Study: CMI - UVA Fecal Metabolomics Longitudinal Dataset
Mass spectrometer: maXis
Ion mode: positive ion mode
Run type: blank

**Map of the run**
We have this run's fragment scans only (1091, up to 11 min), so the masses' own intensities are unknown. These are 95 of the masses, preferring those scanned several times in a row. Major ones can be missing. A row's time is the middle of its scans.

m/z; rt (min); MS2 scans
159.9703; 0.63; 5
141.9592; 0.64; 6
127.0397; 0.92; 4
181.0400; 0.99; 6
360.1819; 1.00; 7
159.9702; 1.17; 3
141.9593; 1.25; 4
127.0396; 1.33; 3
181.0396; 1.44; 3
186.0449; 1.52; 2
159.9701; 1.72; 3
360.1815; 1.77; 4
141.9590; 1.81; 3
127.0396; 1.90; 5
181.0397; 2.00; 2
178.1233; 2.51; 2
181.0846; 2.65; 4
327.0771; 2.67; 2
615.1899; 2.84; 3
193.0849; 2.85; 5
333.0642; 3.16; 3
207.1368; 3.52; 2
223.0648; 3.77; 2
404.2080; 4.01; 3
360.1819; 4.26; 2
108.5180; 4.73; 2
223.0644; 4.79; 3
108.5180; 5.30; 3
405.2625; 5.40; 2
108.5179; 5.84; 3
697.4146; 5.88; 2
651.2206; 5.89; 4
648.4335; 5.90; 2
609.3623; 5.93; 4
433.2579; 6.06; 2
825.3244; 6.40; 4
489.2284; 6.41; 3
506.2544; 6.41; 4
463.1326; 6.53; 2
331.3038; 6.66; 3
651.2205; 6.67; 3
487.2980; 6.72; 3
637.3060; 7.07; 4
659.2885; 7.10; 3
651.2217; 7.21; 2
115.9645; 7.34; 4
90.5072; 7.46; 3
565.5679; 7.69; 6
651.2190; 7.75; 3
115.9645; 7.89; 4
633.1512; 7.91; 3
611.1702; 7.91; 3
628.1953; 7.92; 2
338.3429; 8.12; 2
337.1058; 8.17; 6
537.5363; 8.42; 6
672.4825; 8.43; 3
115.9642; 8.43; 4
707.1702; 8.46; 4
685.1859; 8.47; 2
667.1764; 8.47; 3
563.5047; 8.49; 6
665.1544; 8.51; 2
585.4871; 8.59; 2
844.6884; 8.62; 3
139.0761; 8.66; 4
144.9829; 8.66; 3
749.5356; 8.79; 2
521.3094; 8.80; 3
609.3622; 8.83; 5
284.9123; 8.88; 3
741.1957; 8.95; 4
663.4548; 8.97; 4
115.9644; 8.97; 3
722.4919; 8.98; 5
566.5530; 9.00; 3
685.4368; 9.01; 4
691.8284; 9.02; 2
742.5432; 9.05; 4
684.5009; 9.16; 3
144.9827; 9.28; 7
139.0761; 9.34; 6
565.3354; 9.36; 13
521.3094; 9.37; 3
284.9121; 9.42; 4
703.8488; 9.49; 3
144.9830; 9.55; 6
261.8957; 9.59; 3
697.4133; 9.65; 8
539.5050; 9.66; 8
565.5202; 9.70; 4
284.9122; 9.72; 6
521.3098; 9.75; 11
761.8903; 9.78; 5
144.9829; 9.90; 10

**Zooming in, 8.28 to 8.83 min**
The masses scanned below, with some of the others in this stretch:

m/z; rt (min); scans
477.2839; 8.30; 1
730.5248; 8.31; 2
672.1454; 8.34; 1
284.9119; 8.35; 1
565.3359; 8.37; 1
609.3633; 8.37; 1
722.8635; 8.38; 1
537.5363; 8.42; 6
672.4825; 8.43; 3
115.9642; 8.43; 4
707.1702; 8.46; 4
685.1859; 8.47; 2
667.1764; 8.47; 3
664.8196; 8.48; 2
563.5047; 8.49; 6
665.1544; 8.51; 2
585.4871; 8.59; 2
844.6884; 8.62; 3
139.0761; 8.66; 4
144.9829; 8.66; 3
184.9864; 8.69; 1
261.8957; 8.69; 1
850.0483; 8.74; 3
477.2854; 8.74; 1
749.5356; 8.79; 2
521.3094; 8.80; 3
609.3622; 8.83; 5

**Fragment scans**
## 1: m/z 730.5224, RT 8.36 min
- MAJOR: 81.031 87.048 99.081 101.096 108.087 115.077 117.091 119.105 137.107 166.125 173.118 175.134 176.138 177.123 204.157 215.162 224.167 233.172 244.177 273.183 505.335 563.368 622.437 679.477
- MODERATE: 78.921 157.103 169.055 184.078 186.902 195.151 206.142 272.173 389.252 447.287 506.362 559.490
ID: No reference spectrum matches. No formula scored well. Low-mass fragments fit 173.118 C9H17O3+, 137.107 C8H13N2+, 117.091 C6H13O2+, 99.081 C6H11O+.

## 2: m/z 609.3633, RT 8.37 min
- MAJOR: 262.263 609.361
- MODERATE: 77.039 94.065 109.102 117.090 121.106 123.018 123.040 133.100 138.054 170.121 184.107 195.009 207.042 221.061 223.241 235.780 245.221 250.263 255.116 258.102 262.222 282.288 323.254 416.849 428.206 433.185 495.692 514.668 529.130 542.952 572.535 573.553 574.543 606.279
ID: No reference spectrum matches. No formula scored well. Low-mass fragments fit 123.018 C5H3N2O2+, 109.102 C8H13+, 94.065 C6H8N+, 77.039 C6H5+.

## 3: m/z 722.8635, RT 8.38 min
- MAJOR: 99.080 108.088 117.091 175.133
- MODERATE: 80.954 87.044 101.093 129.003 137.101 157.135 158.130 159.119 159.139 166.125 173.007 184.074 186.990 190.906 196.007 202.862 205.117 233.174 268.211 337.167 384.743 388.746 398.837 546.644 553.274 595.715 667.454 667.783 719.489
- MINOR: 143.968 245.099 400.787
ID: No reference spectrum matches. No formula scored well. Low-mass fragments fit 117.091 C6H13O2+, 87.044 C4H7O2+.

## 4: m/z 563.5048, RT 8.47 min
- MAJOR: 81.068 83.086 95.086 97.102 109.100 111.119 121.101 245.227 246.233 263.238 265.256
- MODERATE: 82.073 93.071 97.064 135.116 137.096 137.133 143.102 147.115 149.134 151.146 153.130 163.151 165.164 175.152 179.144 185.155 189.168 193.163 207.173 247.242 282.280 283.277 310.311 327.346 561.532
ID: Ion formula C36H67O4+; adduct and structure open. Estimated probability 1.00. Class: Fatty Acyls.
Peaks:
- 83.086 C6H11+
- 95.086 C7H11+
- 97.064 C6H9O+
- 97.102 C7H13+
- 109.100 C8H13+
- 121.101 C9H13+
- 135.116 C10H15+
- 137.096 C9H13O+
- 137.133 C10H17+
- 165.164 C12H21+
- 179.144 C12H19O+
- 185.155 C11H21O2+
- 207.173 C14H23O+
- 245.227 C18H29+
- 246.233 C18H30+•
- 247.242 C18H31+
- 263.238 C18H31O+

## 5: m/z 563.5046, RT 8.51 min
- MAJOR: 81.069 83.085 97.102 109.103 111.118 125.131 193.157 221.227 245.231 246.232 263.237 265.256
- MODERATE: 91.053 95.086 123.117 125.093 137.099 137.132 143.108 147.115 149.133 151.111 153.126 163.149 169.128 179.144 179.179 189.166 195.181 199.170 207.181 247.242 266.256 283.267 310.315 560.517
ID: Ion formula C36H67O4+; adduct and structure open. Estimated probability 1.00. Class: Fatty Acyls.
Peaks:
- 81.069 C6H9+
- 83.085 C6H11+
- 91.053 C7H7+
- 95.086 C7H11+
- 97.102 C7H13+
- 123.117 C9H15+
- 137.132 C10H17+
- 149.133 C11H17+
- 151.111 C10H15O+
- 153.126 C10H17O+
- 179.144 C12H19O+
- 179.179 C13H23+
- 193.157 C13H21O+
- 199.170 C12H23O2+
- 221.227 C16H29+
- 247.242 C18H31+
- 263.237 C18H31O+

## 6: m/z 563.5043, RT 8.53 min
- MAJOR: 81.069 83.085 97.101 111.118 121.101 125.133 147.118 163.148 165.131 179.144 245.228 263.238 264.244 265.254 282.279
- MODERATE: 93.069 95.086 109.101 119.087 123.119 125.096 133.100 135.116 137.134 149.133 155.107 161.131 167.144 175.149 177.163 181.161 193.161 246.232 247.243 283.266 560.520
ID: Ion formula C36H67O4+; adduct and structure open. Estimated probability 1.00. Class: Fatty Acyls.
Peaks:
- 81.069 C6H9+
- 83.085 C6H11+
- 93.069 C7H9+
- 95.086 C7H11+
- 97.101 C7H13+
- 109.101 C8H13+
- 111.118 C8H15+
- 119.087 C9H11+
- 121.101 C9H13+
- 125.096 C8H13O+
- 125.133 C9H17+
- 133.100 C10H13+
- 135.116 C10H15+
- 149.133 C11H17+
- 155.107 C9H15O2+
- 163.148 C12H19+
- 167.144 C11H19O+
- 175.149 C13H19+
- 177.163 C13H21+
- 179.144 C12H19O+
- 247.243 C18H31+
- 263.238 C18H31O+

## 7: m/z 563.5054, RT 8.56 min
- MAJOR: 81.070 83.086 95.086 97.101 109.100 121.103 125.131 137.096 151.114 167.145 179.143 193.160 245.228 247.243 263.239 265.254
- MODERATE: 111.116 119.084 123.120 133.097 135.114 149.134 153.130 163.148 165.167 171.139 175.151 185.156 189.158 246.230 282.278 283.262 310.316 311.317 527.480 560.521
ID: Ion formula C36H67O4+; adduct and structure open. Estimated probability 1.00. Class: Fatty Acyls.
Peaks:
- 81.070 C6H9+
- 83.086 C6H11+
- 95.086 C7H11+
- 97.101 C7H13+
- 137.096 C9H13O+
- 163.148 C12H19+
- 179.143 C12H19O+
- 245.228 C18H29+
- 247.243 C18H31+
- 263.239 C18H31O+
- 265.254 C18H33O+
- 283.262 C18H35O2+
- 527.480 C36H63O2+ (loss of 2 H2O)

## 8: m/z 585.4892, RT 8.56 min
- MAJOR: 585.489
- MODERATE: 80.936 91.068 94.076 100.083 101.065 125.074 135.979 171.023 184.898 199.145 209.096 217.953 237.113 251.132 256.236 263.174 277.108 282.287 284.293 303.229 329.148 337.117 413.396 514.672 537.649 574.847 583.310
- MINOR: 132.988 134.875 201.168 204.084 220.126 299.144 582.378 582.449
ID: Ion formula C36H66NaO4+; adduct and structure open. Another ion of the same compound would help confirm this.

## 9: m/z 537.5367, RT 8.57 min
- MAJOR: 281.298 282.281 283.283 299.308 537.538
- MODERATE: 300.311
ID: [M+H]+ of C34H68N2O2; a weak lead is N-[2-(hexadecanoylamino)ethyl]hexadecanamide, CCCCCCCCCCCCCCCC(=O)NCCNC(=O)CCCCCCCCCCCCCCC or something close to it. Estimated probability 0.68. Class: Fatty Acyls.
Peaks:
- 282.281 C18H36NO+
- 299.308 C18H39N2O+
- 537.538 C34H69N2O2+ precursor

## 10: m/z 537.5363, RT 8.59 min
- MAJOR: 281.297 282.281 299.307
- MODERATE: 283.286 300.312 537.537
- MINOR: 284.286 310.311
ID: [M+H]+ of C34H68N2O2; a weak lead is N-[2-(hexadecanoylamino)ethyl]hexadecanamide, CCCCCCCCCCCCCCCC(=O)NCCNC(=O)CCCCCCCCCCCCCCC or something close to it. Estimated probability 0.68. Class: Fatty Acyls.
Peaks:
- 281.297 C18H37N2+
- 282.281 C18H36NO+
- 299.307 C18H39N2O+
- 537.537 C34H69N2O2+ precursor

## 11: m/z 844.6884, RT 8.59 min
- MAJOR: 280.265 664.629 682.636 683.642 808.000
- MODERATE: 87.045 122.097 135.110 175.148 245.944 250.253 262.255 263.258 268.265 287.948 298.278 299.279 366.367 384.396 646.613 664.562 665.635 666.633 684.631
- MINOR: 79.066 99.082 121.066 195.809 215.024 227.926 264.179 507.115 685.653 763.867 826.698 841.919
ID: C48H94NO10+; most likely C48H93NO10 as [M+H]+. No structure assigned. Estimated probability 0.91. Class: Sphingolipids.
Peaks:
- 87.045 C4H7O2+
- 122.097 C8H12N+
- 175.148 C13H19+
- 250.253 C17H32N+
- 264.179 C12H26NO5+
- 268.265 C17H34NO+
- 280.265 C18H34NO+
- 646.613 C42H80NO3+
- 682.636 C42H84NO5+
- 684.631 C45H82NO3+
- 685.653 C46H85O3+

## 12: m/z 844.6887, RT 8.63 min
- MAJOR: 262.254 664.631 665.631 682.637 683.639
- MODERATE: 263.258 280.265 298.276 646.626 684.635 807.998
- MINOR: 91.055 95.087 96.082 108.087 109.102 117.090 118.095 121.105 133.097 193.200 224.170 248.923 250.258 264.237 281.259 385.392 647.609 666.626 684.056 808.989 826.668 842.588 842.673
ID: Likely the lipid HexCer 42:1;O4 (C48H93NO10, [M+H]+). Estimated probability 0.74.
Peaks:
- 262.254 C18H32N+
- 280.265 C18H34NO+
- 298.276 C18H36NO2+
- 647.609 C46H79O+
- 682.637 C42H84NO5+

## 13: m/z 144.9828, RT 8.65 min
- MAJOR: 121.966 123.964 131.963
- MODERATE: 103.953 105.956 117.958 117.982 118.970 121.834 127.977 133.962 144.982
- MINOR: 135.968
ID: Likely inorganic or metal-containing ion. Estimated probability 0.80.

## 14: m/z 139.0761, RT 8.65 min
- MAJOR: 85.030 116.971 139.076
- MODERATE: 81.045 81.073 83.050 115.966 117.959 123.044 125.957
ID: Ion formula probably C8H11O2+. This scan alone may not settle the call.

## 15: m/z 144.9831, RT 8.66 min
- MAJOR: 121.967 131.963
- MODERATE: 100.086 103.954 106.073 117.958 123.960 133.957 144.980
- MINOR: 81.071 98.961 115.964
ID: Likely inorganic or metal-containing ion. Estimated probability 0.80.

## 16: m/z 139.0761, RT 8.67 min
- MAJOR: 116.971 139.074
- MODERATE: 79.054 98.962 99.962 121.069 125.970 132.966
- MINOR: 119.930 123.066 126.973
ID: Ion formula C8H11O2+; adduct and structure open. This scan alone may not settle the call.

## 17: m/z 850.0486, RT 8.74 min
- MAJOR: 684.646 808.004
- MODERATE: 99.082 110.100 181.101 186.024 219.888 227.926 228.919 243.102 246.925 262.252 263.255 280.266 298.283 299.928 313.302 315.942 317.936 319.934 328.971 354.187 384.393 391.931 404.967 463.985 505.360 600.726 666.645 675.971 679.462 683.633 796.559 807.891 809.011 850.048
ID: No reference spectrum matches. No formula scored well. Precursor loses C3H6 to 808.004.

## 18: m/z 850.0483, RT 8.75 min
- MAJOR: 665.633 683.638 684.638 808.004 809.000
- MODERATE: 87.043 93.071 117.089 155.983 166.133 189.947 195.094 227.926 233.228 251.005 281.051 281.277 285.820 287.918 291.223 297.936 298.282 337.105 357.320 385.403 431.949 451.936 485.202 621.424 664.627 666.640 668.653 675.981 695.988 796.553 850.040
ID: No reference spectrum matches. No formula scored well. Precursor loses C3H6 to 808.004. Low-mass fragments fit 166.133 C9H16N3+.

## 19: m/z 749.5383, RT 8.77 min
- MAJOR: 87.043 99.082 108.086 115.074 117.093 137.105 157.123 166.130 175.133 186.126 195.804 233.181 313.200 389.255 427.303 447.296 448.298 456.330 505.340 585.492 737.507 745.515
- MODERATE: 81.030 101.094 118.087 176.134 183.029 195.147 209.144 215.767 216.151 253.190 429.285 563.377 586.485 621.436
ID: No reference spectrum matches. No formula scored well. Low-mass fragments fit 157.123 C9H17O2+, 118.087 C5H12NO2+.

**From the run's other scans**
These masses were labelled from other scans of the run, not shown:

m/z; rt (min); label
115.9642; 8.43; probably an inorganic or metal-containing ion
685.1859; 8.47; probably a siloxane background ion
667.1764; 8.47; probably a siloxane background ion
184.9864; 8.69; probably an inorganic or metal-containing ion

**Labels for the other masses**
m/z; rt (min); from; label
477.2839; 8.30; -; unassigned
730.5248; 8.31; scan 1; unassigned
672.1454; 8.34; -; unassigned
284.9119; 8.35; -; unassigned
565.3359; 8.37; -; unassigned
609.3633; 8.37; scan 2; unassigned
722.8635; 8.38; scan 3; unassigned
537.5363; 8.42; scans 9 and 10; tentatively N-[2-(hexadecanoylamino)ethyl]hexadecanamide or an isomer, C34H68N2O2 [M+H]+, usually a lab contaminant
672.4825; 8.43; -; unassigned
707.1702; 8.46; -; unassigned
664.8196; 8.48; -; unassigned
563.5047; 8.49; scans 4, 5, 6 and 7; C36H67O4+
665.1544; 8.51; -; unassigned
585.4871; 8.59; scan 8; probably C36H66NaO4+
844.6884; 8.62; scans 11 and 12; likely HexCer 42:1;O4, C48H93NO10 [M+H]+
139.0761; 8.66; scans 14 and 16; tentatively C8H11O2+
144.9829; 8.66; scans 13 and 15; probably an inorganic or metal-containing ion
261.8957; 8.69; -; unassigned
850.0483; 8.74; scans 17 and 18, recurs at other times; unassigned (perhaps background, or a peak's tail)
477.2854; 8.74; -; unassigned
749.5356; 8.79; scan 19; unassigned
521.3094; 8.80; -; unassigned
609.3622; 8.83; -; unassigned